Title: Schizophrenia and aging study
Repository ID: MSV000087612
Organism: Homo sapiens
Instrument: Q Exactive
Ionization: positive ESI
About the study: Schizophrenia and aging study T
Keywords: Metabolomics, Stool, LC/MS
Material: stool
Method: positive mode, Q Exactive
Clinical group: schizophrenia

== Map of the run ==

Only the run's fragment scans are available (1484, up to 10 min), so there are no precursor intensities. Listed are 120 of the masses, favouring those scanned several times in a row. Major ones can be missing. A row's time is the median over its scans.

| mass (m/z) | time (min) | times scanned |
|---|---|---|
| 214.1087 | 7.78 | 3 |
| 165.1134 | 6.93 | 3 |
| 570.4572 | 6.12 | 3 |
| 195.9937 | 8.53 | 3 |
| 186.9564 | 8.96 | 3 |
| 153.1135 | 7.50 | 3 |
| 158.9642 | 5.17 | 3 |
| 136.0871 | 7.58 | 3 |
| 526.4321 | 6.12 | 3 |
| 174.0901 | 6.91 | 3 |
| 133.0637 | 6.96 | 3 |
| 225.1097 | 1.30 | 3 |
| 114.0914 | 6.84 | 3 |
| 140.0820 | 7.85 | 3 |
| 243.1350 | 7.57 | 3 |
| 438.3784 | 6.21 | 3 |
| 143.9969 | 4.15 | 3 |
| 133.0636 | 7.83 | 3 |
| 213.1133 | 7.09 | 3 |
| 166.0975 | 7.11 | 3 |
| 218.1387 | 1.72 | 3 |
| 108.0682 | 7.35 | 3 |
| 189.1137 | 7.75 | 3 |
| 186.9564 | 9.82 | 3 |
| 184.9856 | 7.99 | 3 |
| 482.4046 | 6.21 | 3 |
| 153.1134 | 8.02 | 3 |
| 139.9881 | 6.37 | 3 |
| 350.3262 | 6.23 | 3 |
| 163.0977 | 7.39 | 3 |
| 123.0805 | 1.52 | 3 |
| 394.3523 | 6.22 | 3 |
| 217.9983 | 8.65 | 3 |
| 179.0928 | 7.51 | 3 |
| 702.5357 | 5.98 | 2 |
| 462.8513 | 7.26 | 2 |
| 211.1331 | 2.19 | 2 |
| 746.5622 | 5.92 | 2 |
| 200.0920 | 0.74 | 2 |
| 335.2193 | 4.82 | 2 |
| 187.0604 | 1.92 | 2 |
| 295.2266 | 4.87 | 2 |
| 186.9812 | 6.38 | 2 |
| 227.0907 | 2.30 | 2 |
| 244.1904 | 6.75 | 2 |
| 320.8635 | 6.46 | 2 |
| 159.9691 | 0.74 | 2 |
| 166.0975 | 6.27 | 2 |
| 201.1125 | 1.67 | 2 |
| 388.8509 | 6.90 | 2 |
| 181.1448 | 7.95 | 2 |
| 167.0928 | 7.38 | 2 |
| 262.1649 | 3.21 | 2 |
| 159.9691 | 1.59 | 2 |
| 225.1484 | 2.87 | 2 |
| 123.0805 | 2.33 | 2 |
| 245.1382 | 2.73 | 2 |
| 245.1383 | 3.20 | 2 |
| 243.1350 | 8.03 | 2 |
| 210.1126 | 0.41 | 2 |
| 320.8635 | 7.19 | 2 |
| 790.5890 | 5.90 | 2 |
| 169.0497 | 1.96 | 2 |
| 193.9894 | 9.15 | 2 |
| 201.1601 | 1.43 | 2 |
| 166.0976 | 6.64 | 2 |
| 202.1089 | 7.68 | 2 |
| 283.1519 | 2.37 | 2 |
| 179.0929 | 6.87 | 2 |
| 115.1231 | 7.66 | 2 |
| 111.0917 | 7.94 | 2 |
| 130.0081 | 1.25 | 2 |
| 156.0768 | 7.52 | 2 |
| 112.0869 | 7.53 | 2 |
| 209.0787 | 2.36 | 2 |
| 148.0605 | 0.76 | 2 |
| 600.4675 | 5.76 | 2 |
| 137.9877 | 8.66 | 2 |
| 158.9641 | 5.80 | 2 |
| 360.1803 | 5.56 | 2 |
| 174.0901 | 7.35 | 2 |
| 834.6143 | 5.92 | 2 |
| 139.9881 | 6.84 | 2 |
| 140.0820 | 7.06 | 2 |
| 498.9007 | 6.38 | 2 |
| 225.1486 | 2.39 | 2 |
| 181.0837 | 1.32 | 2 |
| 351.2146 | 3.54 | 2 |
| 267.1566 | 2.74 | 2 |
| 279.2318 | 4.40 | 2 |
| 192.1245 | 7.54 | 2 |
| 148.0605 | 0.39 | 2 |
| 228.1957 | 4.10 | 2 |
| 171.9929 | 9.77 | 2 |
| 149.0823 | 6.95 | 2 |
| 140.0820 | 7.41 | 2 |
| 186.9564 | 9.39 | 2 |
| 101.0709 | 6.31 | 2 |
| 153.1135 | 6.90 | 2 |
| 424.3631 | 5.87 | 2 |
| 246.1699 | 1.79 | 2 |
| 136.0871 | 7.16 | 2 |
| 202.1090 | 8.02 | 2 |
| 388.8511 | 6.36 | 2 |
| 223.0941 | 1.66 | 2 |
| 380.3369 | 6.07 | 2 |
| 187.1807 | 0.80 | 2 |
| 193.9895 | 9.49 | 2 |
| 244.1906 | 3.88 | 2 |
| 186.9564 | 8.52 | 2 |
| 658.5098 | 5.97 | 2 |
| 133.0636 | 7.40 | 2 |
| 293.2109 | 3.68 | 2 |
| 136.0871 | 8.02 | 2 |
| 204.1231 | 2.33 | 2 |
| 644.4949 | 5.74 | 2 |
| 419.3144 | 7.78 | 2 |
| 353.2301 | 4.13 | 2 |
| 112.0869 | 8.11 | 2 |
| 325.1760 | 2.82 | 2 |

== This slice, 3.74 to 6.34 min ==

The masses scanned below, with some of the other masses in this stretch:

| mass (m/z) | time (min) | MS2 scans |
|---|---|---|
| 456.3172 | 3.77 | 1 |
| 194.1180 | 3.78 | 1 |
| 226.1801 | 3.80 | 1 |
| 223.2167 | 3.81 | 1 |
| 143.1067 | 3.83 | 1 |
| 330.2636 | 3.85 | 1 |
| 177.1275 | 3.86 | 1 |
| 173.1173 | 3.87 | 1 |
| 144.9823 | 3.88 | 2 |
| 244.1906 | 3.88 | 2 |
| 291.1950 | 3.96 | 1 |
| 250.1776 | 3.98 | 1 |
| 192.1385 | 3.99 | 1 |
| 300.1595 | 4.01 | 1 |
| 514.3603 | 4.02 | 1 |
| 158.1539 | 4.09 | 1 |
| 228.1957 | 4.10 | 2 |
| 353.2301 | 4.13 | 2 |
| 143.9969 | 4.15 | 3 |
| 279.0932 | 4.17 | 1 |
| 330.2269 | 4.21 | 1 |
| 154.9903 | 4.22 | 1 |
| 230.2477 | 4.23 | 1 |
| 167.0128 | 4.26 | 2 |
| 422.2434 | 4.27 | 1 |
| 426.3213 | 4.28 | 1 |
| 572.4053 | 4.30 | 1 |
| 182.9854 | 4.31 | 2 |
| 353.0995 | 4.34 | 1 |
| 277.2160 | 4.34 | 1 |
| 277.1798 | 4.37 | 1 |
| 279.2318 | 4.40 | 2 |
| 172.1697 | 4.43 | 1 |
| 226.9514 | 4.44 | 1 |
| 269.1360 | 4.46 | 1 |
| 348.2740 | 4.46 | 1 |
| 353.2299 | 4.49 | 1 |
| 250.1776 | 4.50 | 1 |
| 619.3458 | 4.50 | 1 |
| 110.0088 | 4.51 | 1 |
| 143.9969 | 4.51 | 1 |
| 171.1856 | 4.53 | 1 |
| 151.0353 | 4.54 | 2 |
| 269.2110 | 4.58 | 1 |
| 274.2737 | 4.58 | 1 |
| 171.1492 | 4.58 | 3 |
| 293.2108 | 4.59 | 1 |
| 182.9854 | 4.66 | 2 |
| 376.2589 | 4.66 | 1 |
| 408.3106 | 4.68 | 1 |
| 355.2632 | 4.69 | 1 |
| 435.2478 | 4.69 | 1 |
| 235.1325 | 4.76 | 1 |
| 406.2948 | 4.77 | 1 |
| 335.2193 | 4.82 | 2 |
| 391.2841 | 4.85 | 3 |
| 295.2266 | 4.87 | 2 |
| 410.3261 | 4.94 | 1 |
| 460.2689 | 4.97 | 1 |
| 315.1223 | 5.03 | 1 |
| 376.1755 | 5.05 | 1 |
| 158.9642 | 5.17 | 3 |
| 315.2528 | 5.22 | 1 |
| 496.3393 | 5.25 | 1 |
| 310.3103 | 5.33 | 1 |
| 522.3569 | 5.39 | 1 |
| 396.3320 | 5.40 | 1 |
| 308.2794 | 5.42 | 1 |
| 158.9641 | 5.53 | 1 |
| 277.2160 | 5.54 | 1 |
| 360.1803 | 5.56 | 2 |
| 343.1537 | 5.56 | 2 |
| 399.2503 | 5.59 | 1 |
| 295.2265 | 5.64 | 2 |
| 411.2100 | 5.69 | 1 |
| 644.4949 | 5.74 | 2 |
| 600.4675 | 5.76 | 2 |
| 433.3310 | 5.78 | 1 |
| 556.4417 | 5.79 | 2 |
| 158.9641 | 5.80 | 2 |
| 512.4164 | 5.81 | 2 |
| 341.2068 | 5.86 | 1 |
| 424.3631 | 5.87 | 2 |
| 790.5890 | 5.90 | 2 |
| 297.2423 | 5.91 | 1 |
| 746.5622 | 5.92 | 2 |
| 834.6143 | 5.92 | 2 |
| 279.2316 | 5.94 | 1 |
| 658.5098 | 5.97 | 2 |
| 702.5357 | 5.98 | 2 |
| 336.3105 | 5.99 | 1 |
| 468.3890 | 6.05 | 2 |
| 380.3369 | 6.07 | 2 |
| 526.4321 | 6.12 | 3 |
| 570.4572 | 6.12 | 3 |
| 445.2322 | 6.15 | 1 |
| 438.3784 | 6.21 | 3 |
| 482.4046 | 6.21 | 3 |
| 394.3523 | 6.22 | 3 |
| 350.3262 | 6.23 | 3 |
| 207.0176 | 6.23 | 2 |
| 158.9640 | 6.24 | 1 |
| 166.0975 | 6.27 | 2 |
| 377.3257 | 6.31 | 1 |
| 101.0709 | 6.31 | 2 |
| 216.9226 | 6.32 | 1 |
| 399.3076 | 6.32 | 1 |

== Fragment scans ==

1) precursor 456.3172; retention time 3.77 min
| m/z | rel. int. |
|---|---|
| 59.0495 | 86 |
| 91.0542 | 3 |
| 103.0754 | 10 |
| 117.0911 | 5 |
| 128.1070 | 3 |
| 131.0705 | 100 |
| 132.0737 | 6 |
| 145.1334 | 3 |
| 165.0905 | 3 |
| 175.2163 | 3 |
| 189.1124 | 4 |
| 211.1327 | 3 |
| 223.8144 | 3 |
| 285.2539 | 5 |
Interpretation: Ion C21H46NO9+, likely [M+NH4]+ of C21H42O9; structure open. A better scan would help confirm this. Estimated probability 0.87.
Chance of each structure for C21H42O9 [M+NH4]+:
- CC(O)COC(C)COC(C)COC(C)COC(C)COC(C)COC(C)C(=O)O (in silico), p=0.13
- CC(O)COC(C)COC(C)COC(C)COC(C)COC(C)COCCC(=O)O, p=0.04
- something else, p=0.83
Peaks:
- 131.0705 C6H11O3+
- 117.0911 C6H13O2+
- 103.0754 C5H11O2+
- 59.0495 C3H7O+

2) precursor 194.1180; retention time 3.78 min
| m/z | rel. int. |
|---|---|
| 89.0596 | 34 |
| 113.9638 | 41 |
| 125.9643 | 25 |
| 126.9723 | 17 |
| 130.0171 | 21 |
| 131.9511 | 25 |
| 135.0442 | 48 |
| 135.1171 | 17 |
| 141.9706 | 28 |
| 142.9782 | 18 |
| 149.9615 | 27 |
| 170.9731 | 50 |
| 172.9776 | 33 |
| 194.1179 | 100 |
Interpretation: Ion formula probably C11H16NO2+. A better scan would help confirm this. Some main peaks are unassigned, so the spectrum may be mixed.

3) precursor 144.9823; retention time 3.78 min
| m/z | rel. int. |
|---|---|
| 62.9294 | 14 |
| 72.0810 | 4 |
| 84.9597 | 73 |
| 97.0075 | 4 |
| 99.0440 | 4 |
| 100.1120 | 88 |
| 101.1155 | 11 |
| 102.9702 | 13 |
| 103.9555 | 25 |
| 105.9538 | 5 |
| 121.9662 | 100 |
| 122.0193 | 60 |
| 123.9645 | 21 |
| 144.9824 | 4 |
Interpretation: Likely inorganic or metal-containing ion. Estimated probability 0.80.

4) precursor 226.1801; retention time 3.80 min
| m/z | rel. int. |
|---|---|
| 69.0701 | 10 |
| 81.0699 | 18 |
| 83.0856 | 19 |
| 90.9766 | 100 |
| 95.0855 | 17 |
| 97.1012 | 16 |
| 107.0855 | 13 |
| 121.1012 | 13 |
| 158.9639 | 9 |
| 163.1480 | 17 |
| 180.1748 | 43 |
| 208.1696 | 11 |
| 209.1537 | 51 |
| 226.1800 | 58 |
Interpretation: Ion formula probably C13H24NO2+. Estimated probability 0.88.
Peaks:
- 226.1800 precursor
- 209.1537 C13H21O2+ loss of NH3
- 208.1696 C13H22NO+ loss of H2O
- 180.1748 C12H22N+ loss of CH2O2
- 163.1480 C12H19+ loss of CH5NO2
- 121.1012 C9H13+
- 107.0855 C8H11+
- 97.1012 C7H13+
- 95.0855 C7H11+
- 83.0856 C6H11+
- 81.0699 C6H9+
- 69.0701 C5H9+

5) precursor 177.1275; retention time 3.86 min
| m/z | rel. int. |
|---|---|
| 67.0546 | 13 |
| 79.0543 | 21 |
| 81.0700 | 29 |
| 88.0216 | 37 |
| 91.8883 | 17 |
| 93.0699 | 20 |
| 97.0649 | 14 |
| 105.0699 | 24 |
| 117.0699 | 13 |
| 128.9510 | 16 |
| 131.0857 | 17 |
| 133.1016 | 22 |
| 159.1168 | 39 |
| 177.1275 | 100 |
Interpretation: The ion is C12H17O+. Estimated probability 1.00.
Peaks:
- 177.1275 precursor
- 159.1168 C12H15+ loss of H2O
- 133.1016 C10H13+ loss of C2H4O
- 131.0857 C10H11+ loss of C2H6O
- 117.0699 C9H9+ loss of C3H8O
- 105.0699 C8H9+ loss of C4H8O
- 97.0649 C6H9O+ loss of C6H8
- 93.0699 C7H9+ loss of C5H8O
- 81.0700 C6H9+ loss of C6H8O
- 79.0543 C6H7+ loss of C6H10O
- 67.0546 C5H7+

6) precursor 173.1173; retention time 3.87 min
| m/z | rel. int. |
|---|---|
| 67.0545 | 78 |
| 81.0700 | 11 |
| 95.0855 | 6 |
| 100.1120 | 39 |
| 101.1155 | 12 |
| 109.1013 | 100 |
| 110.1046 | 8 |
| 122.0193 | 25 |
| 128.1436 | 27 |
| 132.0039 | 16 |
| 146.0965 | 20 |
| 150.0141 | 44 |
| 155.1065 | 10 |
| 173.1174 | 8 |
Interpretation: Ion C9H17O3+, likely [M+H]+ of C9H16O3; structure open. Estimated probability 0.94.
Peaks:
- 173.1174 precursor
- 155.1065 C9H15O2+ loss of H2O
- 109.1013 C8H13+ loss of CH2O2 + H2O
- 95.0855 C7H11+ loss of C2H6O3
- 81.0700 C6H9+ loss of C3H8O3
- 67.0545 C5H7+

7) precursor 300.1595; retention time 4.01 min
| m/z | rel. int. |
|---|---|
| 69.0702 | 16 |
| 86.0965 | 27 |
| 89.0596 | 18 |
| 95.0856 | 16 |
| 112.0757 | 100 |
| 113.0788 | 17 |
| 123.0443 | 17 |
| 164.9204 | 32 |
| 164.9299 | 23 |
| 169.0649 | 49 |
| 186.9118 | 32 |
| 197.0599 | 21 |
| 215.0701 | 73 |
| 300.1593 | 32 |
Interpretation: Ion C18H22NO3+, likely [M+H]+ of C18H21NO3; structure open. Estimated probability 0.95.
Chance of each structure for C18H21NO3 [M+H]+:
- O=C(C=CC=CC=Cc1ccc(O)c(O)c1)N1CCCCC1, p=0.44
- O=C(CC=CC=Cc1ccc2c(c1)OCO2)N1CCCCC1, p=0.04
- something else, p=0.52
Peaks:
- 300.1593 precursor
- 215.0701 C13H11O3+ loss of C5H11N
- 197.0599 C13H9O2+
- 169.0649 C12H9O+
- 123.0443 C7H7O2+
- 112.0757 C6H10NO+
- 95.0856 C7H11+
- 86.0965 C5H12N+
- 69.0702 C5H9+

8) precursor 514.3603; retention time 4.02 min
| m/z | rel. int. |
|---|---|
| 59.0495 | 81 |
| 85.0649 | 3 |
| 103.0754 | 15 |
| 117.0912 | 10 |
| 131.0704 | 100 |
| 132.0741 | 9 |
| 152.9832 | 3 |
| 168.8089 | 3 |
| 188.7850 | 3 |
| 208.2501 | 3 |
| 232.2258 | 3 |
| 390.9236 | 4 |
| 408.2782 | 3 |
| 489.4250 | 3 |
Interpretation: Ion C24H52NO10+, likely [M+NH4]+ of C24H48O10; structure open. Estimated probability 0.97.
Chance of each structure for C24H48O10 [M+NH4]+:
- CC(O)COC(C)COC(C)COC(C)COC(C)COC(C)COC(C)COC(C)C(=O)O (in silico), p=0.16
- CC(O)COC(C)COC(C)COC(C)C(=O)OC(C)COC(C)COC(C)COC(C)CO, p=0.08
- CC(O)COC(C)COC(C)COC(C)COC(C)COC(C)COC(C)COCCC(=O)O, p=0.04
- something else, p=0.72
Peaks:
- 131.0704 C6H11O3+
- 117.0912 C6H13O2+
- 103.0754 C5H11O2+
- 59.0495 C3H7O+

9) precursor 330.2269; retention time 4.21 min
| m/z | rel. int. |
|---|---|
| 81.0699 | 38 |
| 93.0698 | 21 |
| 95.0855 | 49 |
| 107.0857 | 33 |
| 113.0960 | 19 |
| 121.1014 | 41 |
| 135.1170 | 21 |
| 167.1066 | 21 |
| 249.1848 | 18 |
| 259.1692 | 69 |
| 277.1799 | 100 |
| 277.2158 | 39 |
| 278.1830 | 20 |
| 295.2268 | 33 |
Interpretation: Ion C17H32NO5+, likely [M+NH4]+ of C17H28O5; structure open. Estimated probability 0.87.
Peaks:
- 277.1799 C17H25O3+ loss of 2 H2O + NH3
- 259.1692 C17H23O2+
- 249.1848 C16H25O2+
- 167.1066 C10H15O2+
- 135.1170 C10H15+
- 121.1014 C9H13+
- 113.0960 C7H13O+
- 107.0857 C8H11+
- 95.0855 C7H11+
- 93.0698 C7H9+
- 81.0699 C6H9+

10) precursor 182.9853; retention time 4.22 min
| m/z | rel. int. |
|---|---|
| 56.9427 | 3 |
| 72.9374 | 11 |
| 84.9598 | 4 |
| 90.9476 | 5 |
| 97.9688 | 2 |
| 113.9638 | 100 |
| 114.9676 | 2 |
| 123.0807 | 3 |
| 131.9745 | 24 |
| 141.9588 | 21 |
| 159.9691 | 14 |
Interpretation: Likely inorganic or metal-containing ion. Estimated probability 0.80.

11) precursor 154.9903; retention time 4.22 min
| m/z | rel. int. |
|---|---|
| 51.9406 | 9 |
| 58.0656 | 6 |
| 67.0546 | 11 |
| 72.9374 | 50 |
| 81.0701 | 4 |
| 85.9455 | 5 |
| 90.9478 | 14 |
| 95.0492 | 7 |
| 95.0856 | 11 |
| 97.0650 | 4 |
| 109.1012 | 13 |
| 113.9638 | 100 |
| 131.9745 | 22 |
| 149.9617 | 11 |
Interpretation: Reads as iron adduct ion (FeC4H7N2O+). Estimated probability 0.96.

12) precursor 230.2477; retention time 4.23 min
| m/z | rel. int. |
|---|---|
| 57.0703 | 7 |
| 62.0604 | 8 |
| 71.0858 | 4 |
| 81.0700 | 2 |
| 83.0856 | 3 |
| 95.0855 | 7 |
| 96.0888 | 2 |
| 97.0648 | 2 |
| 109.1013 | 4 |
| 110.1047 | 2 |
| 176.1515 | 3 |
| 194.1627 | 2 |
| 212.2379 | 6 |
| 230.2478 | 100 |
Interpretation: Ion C14H32NO+, likely [M+H]+ of C14H31NO; structure open. Estimated probability 0.76.
Peaks:
- 230.2478 precursor
- 212.2379 C14H30N+ loss of H2O
- 109.1013 C8H13+
- 95.0855 C7H11+
- 83.0856 C6H11+
- 81.0700 C6H9+
- 71.0858 C5H11+
- 62.0604 C2H8NO+
- 57.0703 C4H9+

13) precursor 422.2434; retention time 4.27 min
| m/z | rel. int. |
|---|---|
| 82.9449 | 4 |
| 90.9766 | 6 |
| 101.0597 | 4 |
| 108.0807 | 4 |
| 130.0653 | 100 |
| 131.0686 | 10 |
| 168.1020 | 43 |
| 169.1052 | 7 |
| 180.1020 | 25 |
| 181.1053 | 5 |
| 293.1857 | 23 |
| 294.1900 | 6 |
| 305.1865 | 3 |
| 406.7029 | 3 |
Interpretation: Ion C25H32N3O3+, likely [M+H]+ of C25H31N3O3; structure open. Estimated probability 0.88.
Peaks:
- 293.1857 C16H25N2O3+
- 180.1020 C10H14NO2+
- 168.1020 C9H14NO2+
- 130.0653 C9H8N+

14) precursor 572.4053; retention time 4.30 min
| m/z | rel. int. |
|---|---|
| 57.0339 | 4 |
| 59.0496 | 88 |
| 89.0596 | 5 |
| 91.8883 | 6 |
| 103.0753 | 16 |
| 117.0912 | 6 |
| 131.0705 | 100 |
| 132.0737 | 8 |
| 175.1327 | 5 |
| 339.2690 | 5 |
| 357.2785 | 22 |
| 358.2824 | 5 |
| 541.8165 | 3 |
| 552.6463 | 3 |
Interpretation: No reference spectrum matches. Candidate ion formulas, none certain: C33H54N3O5+ 0.43. By mass alone: 131.0705 C6H11O3+, 117.0912 C6H13O2+, 103.0753 C5H11O2+, 59.0496 C3H7O+.

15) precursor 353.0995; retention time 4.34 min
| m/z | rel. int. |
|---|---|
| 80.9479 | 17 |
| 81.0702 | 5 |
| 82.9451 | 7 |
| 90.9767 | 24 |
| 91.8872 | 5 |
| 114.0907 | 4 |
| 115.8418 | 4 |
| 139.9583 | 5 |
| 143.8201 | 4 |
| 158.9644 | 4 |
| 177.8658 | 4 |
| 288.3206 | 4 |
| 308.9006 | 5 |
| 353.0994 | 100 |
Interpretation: The ion is C18H18NaO6+. This ion alone may not settle the call.

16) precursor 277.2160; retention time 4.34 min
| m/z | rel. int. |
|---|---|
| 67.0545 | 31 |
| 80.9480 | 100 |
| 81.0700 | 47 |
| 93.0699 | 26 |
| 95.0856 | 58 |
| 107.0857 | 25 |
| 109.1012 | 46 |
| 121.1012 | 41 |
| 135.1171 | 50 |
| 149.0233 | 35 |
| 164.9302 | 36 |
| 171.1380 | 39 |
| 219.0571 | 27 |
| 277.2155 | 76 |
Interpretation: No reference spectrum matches. No formula scored well. By mass alone: 171.1380 C10H19O2+, 135.1171 C10H15+, 121.1012 C9H13+, 109.1012 C8H13+, 107.0857 C8H11+, 95.0856 C7H11+, 93.0699 C7H9+, 81.0700 C6H9+, 67.0545 C5H7+.

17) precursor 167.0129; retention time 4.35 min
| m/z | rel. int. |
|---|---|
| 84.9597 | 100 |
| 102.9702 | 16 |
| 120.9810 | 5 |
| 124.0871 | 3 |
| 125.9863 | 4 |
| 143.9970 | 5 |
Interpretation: Likely inorganic or metal-containing ion. Estimated probability 0.80.

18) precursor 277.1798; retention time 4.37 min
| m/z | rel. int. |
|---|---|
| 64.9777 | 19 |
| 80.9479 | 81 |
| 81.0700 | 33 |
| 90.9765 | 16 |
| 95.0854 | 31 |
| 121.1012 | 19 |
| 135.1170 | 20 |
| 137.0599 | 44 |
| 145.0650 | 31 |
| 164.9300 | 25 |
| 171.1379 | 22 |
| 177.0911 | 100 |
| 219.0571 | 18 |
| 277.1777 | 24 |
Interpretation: [M+H-H2O]+ of C17H26O4; best candidate, uncertain: 6-Gingerol, CCCCCC(O)CC(=O)CCc1ccc(O)c(OC)c1. Estimated probability 0.52.
Chance of each structure for C17H26O4 [M+H-H2O]+:
- 6-Gingerol, CCCCCC(O)CC(=O)CCc1ccc(O)c(OC)c1, p=0.58
- 5-hydroxy-1-(2-hydroxy-3-methoxyphenyl)decan-3-one, CCCCCC(O)CC(=O)CCc1cccc(OC)c1O, p=0.05
- 4-hydroxy-3-[(4-hydroxy-3-methoxyphenyl)methyl]nonan-2-one, CCCCCC(O)C(Cc1ccc(O)c(OC)c1)C(C)=O, p=0.04
- something else, p=0.33
Peaks:
- 277.1777 precursor
- 177.0911 C11H13O2+
- 171.1379 C10H19O2+
- 145.0650 C10H9O+
- 137.0599 C8H9O2+
- 135.1170 C10H15+
- 121.1012 C9H13+
- 95.0854 C7H11+
- 81.0700 C6H9+

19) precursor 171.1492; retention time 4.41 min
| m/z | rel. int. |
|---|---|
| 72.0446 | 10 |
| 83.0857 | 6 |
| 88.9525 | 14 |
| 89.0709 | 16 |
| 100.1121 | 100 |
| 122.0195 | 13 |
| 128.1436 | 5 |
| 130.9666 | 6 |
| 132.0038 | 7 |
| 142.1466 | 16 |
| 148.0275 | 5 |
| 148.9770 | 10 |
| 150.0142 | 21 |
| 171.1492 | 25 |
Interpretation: Ion C9H19N2O+, likely [M+H]+ of C9H18N2O; structure open. Estimated probability 0.85.
Peaks:
- 171.1492 precursor
- 128.1436 C8H18N+ loss of HNCO
- 100.1121 C6H14N+ loss of C3H5NO
- 89.0709 C3H9N2O+ loss of C6H10
- 83.0857 C6H11+ loss of C3H8N2O
- 72.0446 C3H6NO+ loss of C6H13N

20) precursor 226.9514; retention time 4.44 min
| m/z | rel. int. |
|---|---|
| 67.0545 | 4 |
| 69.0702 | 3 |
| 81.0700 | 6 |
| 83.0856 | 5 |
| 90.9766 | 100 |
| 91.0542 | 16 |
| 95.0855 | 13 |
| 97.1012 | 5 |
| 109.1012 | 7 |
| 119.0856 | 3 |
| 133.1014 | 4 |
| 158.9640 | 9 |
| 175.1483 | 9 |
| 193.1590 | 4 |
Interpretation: Likely salt cluster ion. Estimated probability 0.97.

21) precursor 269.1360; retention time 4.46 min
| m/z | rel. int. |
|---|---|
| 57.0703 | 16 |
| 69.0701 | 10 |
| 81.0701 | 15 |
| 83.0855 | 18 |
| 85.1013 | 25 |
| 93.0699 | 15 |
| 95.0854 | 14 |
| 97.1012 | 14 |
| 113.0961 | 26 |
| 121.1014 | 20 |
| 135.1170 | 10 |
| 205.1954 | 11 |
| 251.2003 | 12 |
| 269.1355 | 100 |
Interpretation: [M+Na]+ of C12H22O5; best candidate, uncertain: dibutyl (s)-malate, CCCCOC(=O)CC(O)C(=O)OCCCC. This ion alone may not settle the call. Estimated probability 0.60.
Peaks:
- 269.1355 precursor
- 135.1170 C10H15+
- 121.1014 C9H13+
- 113.0961 C7H13O+
- 97.1012 C7H13+
- 95.0854 C7H11+
- 93.0699 C7H9+
- 85.1013 C6H13+
- 83.0855 C6H11+
- 81.0701 C6H9+
- 69.0701 C5H9+
- 57.0703 C4H9+

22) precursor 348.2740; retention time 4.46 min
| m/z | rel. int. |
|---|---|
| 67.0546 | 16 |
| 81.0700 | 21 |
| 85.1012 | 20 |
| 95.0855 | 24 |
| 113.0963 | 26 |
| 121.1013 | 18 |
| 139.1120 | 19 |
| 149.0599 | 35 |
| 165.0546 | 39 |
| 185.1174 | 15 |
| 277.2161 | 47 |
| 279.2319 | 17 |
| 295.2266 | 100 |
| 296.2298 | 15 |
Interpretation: Ion C18H38NO5+, likely [M+NH4]+ of C18H34O5; structure open. Estimated probability 0.98.
Peaks:
- 295.2266 C18H31O3+ loss of 2 H2O + NH3
- 277.2161 C18H29O2+
- 185.1174 C10H17O3+
- 149.0599 C9H9O2+
- 139.1120 C9H15O+
- 121.1013 C9H13+
- 113.0963 C7H13O+
- 95.0855 C7H11+
- 85.1012 C6H13+
- 81.0700 C6H9+
- 67.0546 C5H7+

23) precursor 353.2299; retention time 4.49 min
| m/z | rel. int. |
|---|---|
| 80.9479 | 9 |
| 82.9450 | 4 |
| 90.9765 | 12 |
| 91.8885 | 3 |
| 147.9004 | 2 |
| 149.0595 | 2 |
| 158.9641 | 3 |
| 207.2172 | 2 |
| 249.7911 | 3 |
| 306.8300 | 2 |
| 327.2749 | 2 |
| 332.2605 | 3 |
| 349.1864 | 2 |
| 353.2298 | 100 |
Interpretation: Elutes with scan 22, and the two masses fit one molecule, C18H34O5, as [M+NH4]+ there and [M+Na]+ here. That would make the ion C18H34NaO5+.

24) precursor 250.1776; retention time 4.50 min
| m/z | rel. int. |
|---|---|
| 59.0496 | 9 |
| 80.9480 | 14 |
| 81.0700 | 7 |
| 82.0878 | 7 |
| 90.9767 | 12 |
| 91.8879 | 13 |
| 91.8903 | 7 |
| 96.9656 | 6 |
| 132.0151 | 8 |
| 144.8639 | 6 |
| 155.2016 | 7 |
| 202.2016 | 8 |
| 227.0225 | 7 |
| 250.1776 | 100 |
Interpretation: The ion is C13H25NNaO2+. This ion alone may not settle the call.

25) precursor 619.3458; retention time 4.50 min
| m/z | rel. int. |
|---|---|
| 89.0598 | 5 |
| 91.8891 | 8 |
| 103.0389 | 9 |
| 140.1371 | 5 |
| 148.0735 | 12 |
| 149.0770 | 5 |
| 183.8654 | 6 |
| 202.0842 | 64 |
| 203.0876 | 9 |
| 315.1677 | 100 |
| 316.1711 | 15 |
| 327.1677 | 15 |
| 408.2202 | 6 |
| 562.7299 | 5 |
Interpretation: Likely Stercobilinogen, CCC1C(=O)NC(Cc2[nH]c(Cc3[nH]c(CC4NC(=O)C(C)C4CC)c(C)c3CCC(=O)O)c(CCC(=O)O)c2C)C1C (C33H48N4O6, [M+Na]+). Estimated probability 0.75.
Chance of each structure for C33H48N4O6 [M+Na]+:
- Stercobilinogen, CCC1C(=O)NC(Cc2[nH]c(Cc3[nH]c(CC4NC(=O)C(C)C4CC)c(C)c3CCC(=O)O)c(CCC(=O)O)c2C)C1C, p=0.75
- something else, p=0.25
Peaks:
- 327.1677 C17H24N2NaO3+
- 315.1677 C16H24N2NaO3+
- 202.0842 C10H13NNaO2+
- 148.0735 C7H11NNaO+
- 103.0389 C4H7O3+

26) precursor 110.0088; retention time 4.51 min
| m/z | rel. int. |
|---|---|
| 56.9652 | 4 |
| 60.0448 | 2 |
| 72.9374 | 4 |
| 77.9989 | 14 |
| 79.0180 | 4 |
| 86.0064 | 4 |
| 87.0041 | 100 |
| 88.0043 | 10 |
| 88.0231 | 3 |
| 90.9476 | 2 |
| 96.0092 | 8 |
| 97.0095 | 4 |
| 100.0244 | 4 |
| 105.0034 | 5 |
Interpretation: Reads as magnesium adduct ion (MgC3H4NO2+). Estimated probability 0.94.

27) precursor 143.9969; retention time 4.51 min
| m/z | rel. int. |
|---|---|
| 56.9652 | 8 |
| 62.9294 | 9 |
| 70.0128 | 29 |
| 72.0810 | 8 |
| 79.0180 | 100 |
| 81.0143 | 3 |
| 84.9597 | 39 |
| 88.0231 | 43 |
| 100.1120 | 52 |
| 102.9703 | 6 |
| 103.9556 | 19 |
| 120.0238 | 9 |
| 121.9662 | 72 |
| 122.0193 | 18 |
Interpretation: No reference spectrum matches. No formula scored well. By mass alone: 79.0180 C5H3O+.

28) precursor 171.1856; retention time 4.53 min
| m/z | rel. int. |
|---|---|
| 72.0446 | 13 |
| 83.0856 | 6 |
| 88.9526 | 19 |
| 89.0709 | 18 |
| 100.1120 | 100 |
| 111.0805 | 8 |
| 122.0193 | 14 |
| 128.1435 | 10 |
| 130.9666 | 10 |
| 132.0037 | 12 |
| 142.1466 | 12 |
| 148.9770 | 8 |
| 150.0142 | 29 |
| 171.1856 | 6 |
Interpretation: Ion C10H23N2+, likely [M+H]+ of C10H22N2; structure open. Estimated probability 0.84.
Peaks:
- 171.1856 precursor
- 128.1435 C8H18N+ loss of C2H5N
- 100.1120 C6H14N+ loss of C4H9N
- 83.0856 C6H11+ loss of C4H12N2

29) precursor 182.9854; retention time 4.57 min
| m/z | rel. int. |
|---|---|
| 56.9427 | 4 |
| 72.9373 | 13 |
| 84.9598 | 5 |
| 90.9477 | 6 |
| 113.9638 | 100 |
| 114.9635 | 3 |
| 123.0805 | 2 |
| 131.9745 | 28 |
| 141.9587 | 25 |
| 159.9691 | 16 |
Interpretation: Likely inorganic or metal-containing ion. Estimated probability 0.80.

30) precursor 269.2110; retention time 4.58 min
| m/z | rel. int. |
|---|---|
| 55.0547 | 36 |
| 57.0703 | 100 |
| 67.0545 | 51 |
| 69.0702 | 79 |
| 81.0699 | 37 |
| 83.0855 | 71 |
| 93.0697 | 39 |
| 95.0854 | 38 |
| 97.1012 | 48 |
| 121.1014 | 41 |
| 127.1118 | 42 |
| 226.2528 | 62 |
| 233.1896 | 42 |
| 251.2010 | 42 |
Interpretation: The ion is C16H29O3+. Estimated probability 0.99.
Peaks:
- 251.2010 C16H27O2+ loss of H2O
- 233.1896 C16H25O+ loss of 2 H2O
- 127.1118 C8H15O+
- 121.1014 C9H13+
- 97.1012 C7H13+
- 95.0854 C7H11+
- 93.0697 C7H9+
- 83.0855 C6H11+
- 81.0699 C6H9+
- 69.0702 C5H9+
- 67.0545 C5H7+
- 57.0703 C4H9+
- 55.0547 C4H7+

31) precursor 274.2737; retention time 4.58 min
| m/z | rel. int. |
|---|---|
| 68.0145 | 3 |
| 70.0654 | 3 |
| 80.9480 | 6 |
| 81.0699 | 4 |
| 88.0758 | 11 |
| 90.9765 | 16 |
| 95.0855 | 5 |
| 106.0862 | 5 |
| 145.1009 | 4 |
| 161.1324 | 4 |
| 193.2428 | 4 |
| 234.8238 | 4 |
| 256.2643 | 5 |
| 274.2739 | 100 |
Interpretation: Ion formula probably C16H36NO2+.

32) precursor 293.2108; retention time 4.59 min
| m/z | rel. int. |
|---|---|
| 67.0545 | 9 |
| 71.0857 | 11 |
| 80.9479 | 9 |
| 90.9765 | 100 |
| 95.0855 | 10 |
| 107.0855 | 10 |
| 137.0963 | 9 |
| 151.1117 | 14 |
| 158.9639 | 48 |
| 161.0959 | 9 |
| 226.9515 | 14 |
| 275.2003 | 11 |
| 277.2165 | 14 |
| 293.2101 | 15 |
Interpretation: The ion is C18H29O3+. A better scan would help confirm this. Some main peaks are unassigned, so the spectrum may be mixed.

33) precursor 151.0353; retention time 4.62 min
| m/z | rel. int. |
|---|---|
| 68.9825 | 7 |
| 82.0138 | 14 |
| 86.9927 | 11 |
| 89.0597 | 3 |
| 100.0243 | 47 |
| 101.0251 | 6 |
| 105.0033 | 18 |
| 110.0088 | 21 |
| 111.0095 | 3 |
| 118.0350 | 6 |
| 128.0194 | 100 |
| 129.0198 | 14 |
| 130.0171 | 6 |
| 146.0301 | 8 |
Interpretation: Reads as magnesium adduct ion (MgC5H7N2O2+). Estimated probability 0.79.

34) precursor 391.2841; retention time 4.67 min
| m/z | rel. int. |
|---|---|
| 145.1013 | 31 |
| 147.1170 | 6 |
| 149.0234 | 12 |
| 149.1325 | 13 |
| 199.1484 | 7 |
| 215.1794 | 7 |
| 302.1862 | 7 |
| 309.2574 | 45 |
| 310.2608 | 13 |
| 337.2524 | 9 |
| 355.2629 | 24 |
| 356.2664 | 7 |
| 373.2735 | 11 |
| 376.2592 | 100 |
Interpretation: The ion is C24H39O4+. Estimated probability 1.00. Likely class: Steroids and steroid derivatives.
Peaks:
- 373.2735 C24H37O3+ loss of H2O
- 355.2629 C24H35O2+ loss of 2 H2O
- 337.2524 C24H33O+ loss of 3 H2O
- 309.2574 C23H33+
- 215.1794 C16H23+
- 199.1484 C15H19+
- 149.1325 C11H17+
- 149.0234 C8H5O3+
- 147.1170 C11H15+
- 145.1013 C11H13+

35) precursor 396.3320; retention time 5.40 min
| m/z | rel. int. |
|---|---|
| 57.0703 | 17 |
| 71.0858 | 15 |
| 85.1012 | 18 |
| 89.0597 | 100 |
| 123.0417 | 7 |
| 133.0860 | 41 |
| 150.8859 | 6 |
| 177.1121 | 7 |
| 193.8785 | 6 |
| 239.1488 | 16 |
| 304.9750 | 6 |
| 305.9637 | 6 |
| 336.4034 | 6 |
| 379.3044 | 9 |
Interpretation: Ion C20H46NO6+, likely [M+NH4]+ of C20H42O6; structure open. Estimated probability 0.95. Likely class: Organooxygen compounds.
Chance of each structure for C20H42O6 [M+NH4]+:
- 2-[2-[2-[2-(2-decoxyethoxy)ethoxy]ethoxy]ethoxy]ethanol, CCCCCCCCCCOCCOCCOCCOCCOCCO, p=0.52
- CCCCC(C)CCCCOCCOCCOCCOCCOCCO, p=0.06
- CCCCCCC(C)CCOCCOCCOCCOCCOCCO, p=0.05
- CC(C)CCCCCCCOCCOCCOCCOCCOCCO, p=0.04
- CCCCCC(C)CCCOCCOCCOCCOCCOCCO, p=0.04
- something else, p=0.29
Peaks:
- 379.3044 C20H43O6+ loss of NH3
- 239.1488 C10H23O6+
- 177.1121 C8H17O4+
- 133.0860 C6H13O3+
- 89.0597 C4H9O2+
- 85.1012 C6H13+
- 71.0858 C5H11+
- 57.0703 C4H9+

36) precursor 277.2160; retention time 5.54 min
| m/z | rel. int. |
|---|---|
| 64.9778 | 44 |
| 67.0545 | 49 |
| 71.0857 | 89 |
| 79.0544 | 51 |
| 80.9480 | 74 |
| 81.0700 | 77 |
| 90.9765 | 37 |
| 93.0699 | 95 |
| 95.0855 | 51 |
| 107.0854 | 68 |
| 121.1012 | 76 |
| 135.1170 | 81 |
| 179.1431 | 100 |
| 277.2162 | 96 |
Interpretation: The ion is C18H29O2+. Estimated probability 1.00.
Peaks:
- 277.2162 precursor
- 179.1431 C12H19O+ loss of C6H10O
- 135.1170 C10H15+
- 121.1012 C9H13+
- 107.0854 C8H11+
- 95.0855 C7H11+
- 93.0699 C7H9+
- 81.0700 C6H9+
- 79.0544 C6H7+
- 71.0857 C5H11+
- 67.0545 C5H7+

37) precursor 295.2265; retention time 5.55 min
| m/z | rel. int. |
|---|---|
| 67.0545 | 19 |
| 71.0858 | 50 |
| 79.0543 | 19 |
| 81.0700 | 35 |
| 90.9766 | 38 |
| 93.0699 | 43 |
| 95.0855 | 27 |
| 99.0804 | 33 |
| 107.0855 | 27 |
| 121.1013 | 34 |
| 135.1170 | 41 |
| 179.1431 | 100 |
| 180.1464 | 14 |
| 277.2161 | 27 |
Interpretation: FA 18:3;O, C18H30O3, [M+H]+ (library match). Belongs to fatty acid.
Peaks:
- 277.2161 C18H29O2+ loss of H2O
- 179.1431 C12H19O+
- 135.1170 C10H15+
- 121.1013 C9H13+
- 107.0855 C8H11+
- 99.0804 C6H11O+
- 95.0855 C7H11+
- 93.0699 C7H9+
- 81.0700 C6H9+
- 79.0543 C6H7+
- 71.0858 C5H11+
- 67.0545 C5H7+

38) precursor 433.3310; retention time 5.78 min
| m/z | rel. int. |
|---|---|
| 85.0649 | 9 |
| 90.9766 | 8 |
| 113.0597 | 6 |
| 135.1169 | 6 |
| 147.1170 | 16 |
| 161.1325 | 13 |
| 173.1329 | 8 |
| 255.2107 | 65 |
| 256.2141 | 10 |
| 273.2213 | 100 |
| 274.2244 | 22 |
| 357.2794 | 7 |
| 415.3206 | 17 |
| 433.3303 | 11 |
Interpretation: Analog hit: Tigogenin | CC1CCC2(OC1)OC1CC3C4CCC5CC(O)CCC5(C)C4CCC3(C)C1C2C | [M+H]+ | delta +15.9949 | +O. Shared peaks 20, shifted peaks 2. Ion C27H45O4+, neutral C27H44O4. The formula is firmer than the structure.
Peaks:
- 433.3303 precursor
- 273.2213 C19H29O+
- 255.2107 C19H27+
- 173.1329 C13H17+
- 161.1325 C12H17+
- 147.1170 C11H15+
- 135.1169 C10H15+
- 85.0649 C5H9O+

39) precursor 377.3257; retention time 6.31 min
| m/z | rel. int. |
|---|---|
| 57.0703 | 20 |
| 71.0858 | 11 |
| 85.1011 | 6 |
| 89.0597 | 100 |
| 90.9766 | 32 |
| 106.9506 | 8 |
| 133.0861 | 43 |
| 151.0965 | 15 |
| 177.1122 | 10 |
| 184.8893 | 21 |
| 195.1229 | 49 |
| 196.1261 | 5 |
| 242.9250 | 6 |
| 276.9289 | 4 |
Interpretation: Ion C21H45O5+, likely [M+H]+ of C21H44O5; structure open. Estimated probability 0.96. Likely class: Organooxygen compounds.
Chance of each structure for C21H44O5 [M+H]+:
- 2-[2-[2-(2-tridecoxyethoxy)ethoxy]ethoxy]ethanol, CCCCCCCCCCCCCOCCOCCOCCOCCO, p=0.46
- 2-[2-[2-[2-(11-methyldodecoxy)ethoxy]ethoxy]ethoxy]ethanol, CC(C)CCCCCCCCCCOCCOCCOCCOCCO, p=0.03
- something else, p=0.51
Peaks:
- 195.1229 C8H19O5+
- 151.0965 C6H15O4+
- 85.1011 C6H13+
- 71.0858 C5H11+
- 57.0703 C4H9+

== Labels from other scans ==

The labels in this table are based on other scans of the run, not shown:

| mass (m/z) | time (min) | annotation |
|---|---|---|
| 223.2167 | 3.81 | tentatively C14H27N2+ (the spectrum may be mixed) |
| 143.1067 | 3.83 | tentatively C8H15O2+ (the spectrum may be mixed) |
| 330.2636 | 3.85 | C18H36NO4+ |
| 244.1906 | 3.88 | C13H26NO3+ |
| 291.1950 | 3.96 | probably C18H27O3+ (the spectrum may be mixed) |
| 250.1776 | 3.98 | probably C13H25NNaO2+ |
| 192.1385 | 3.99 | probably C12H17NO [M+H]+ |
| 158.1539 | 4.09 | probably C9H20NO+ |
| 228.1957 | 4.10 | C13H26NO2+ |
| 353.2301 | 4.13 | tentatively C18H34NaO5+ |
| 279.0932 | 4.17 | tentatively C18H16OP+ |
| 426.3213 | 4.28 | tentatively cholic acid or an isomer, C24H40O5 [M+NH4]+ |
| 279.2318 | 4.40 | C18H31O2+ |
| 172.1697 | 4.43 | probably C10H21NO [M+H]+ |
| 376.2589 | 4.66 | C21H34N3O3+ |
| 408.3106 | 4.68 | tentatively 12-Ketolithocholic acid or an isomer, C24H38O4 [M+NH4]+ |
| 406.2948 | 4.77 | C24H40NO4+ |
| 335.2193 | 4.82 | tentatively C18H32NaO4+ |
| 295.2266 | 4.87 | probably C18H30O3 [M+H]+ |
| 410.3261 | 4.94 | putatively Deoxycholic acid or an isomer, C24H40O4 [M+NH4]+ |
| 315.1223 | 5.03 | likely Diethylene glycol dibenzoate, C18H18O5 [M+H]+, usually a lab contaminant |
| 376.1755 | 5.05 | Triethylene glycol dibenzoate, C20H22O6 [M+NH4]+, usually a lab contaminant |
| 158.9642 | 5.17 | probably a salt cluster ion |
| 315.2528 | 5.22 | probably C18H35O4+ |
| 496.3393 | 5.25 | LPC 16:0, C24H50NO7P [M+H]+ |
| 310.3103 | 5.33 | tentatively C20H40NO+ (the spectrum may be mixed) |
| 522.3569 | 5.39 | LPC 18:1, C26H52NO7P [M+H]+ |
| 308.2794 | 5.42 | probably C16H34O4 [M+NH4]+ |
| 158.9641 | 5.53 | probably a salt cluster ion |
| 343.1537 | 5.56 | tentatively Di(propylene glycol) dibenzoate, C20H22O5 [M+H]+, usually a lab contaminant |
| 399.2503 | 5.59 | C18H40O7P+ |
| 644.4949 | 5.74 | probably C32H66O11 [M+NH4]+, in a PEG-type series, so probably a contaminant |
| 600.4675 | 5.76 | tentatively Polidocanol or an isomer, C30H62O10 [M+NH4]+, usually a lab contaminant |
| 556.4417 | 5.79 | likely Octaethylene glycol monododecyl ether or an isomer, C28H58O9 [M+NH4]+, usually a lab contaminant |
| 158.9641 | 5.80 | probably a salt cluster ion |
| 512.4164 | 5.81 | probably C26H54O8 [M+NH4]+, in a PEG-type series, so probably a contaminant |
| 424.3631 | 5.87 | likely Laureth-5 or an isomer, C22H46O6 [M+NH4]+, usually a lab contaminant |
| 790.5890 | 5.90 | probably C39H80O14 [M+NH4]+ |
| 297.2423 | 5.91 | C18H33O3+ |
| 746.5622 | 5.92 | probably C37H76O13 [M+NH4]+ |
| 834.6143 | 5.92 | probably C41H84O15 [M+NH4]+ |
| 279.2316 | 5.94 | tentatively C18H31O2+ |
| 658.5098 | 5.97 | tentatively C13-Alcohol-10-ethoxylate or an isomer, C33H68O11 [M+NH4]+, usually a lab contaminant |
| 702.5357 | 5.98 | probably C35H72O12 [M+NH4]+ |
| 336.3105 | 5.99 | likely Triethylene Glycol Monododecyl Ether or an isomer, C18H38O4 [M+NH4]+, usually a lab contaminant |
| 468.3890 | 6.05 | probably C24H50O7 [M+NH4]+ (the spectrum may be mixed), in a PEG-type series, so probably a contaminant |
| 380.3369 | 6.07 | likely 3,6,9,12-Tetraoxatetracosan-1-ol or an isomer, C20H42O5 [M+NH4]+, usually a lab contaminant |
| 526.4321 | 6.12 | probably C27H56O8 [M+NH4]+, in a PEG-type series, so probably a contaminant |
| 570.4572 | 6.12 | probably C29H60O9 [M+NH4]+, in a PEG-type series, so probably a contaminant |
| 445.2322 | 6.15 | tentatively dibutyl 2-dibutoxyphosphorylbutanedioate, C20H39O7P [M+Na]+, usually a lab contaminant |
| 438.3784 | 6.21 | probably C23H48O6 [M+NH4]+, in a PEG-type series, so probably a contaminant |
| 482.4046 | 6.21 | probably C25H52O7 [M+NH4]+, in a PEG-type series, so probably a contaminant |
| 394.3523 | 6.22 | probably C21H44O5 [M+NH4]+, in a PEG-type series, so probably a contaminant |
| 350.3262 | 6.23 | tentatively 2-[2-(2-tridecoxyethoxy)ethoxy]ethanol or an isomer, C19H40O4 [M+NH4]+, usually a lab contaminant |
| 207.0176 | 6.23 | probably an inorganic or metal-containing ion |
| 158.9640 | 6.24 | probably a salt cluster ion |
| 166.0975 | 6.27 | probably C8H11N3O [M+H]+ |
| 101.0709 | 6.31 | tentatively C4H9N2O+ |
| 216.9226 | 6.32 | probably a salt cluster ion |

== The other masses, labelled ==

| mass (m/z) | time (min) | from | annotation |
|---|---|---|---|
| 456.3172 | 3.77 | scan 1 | probably C21H42O9 [M+NH4]+ |
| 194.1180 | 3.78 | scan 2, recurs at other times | tentatively C11H16NO2+ (the spectrum may be mixed) (perhaps background, or a peak's tail) |
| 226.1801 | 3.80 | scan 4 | tentatively C13H24NO2+ |
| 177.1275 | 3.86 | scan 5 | C12H17O+ |
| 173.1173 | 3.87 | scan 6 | probably C9H16O3 [M+H]+ |
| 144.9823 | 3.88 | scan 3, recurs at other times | probably an inorganic or metal-containing ion (perhaps background, or a peak's tail) |
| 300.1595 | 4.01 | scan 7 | probably C18H21NO3 [M+H]+ |
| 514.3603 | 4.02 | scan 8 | probably C24H48O10 [M+NH4]+ |
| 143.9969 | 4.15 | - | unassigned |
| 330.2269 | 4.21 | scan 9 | probably C17H28O5 [M+NH4]+ |
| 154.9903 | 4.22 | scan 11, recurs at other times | probably an iron adduct ion (perhaps background, or a peak's tail) |
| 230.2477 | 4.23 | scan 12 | probably C14H31NO [M+H]+ |
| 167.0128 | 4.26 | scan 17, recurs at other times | probably an inorganic or metal-containing ion (perhaps background, or a peak's tail) |
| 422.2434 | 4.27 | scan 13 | probably C25H31N3O3 [M+H]+ |
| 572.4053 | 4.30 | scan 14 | unassigned |
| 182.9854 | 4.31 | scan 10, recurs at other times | probably an inorganic or metal-containing ion (perhaps background, or a peak's tail) |
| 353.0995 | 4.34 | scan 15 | probably C18H18NaO6+ |
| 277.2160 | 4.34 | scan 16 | unassigned |
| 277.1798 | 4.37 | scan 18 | tentatively 6-Gingerol, C17H26O4 [M+H-H2O]+ |
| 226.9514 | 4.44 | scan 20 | probably a salt cluster ion |
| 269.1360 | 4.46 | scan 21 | tentatively dibutyl (s)-malate, C12H22O5 [M+Na]+, usually a lab contaminant |
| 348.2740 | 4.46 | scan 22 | probably C18H34O5 [M+NH4]+ |
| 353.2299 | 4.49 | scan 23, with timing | probably [M+Na]+ of the molecule that gives 348.2740 (C18H34O5) |
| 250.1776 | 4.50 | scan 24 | probably C13H25NNaO2+ |
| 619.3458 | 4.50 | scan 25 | likely Stercobilinogen, C33H48N4O6 [M+Na]+ |
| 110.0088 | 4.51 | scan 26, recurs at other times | probably a magnesium adduct ion (perhaps background, or a peak's tail) |
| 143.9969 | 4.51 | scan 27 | unassigned |
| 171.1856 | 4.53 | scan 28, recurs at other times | probably C10H22N2 [M+H]+ (perhaps background, or a peak's tail) |
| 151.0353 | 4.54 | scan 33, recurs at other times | probably a magnesium adduct ion (perhaps background, or a peak's tail) |
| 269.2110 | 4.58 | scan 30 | C16H29O3+ |
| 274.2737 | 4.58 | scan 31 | tentatively C16H36NO2+ |
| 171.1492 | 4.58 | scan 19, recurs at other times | probably C9H18N2O [M+H]+ (perhaps background, or a peak's tail) |
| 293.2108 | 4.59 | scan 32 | probably C18H29O3+ (the spectrum may be mixed) |
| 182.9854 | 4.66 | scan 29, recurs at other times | probably an inorganic or metal-containing ion (perhaps background, or a peak's tail) |
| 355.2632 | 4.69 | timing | probably [M+H-2H2O]+ of the molecule that gives 408.3106 (tentatively 12-Ketolithocholic acid or an isomer) |
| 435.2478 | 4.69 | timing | probably [M+2Na-H]+ of the molecule that gives 408.3106 (tentatively 12-Ketolithocholic acid or an isomer) |
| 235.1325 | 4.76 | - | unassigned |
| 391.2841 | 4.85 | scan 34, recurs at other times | C24H39O4+ (perhaps background, or a peak's tail) |
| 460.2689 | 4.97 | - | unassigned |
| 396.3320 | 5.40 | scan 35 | probably C20H42O6 [M+NH4]+ |
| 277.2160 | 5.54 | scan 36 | C18H29O2+ |
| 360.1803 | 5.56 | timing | probably [M+NH4]+ of the molecule that gives 343.1537 (tentatively Di(propylene glycol) dibenzoate), usually a lab contaminant |
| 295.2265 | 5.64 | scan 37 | putatively FA 18:3;O, C18H30O3 [M+H]+ |
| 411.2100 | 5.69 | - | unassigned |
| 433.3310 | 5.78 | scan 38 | probably C27H44O4 [M+H]+ |
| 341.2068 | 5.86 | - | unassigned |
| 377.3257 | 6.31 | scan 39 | probably C21H44O5 [M+H]+ |
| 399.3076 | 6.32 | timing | probably [M+Na]+ of the molecule that gives 377.3257 (C21H44O5) |

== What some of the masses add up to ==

- At 4.46 min, 2 masses probably come from one molecule, C18H34O5: 348.2740 [M+NH4]+ and 353.2299 [M+Na]+.
- At 4.68 min, 3 masses probably come from one molecule, tentatively 12-Ketolithocholic acid or an isomer (C24H38O4): 408.3106 [M+NH4]+, 355.2632 [M+H-2H2O]+ and 435.2478 [M+2Na-H]+.
- At 5.56 min, 2 masses probably come from one molecule, tentatively Di(propylene glycol) dibenzoate (C20H22O5), usually a lab contaminant: 343.1537 [M+H]+ and 360.1803 [M+NH4]+.
- At 6.31 min, 2 masses probably come from one molecule, C21H44O5: 377.3257 [M+H]+ and 399.3076 [M+Na]+.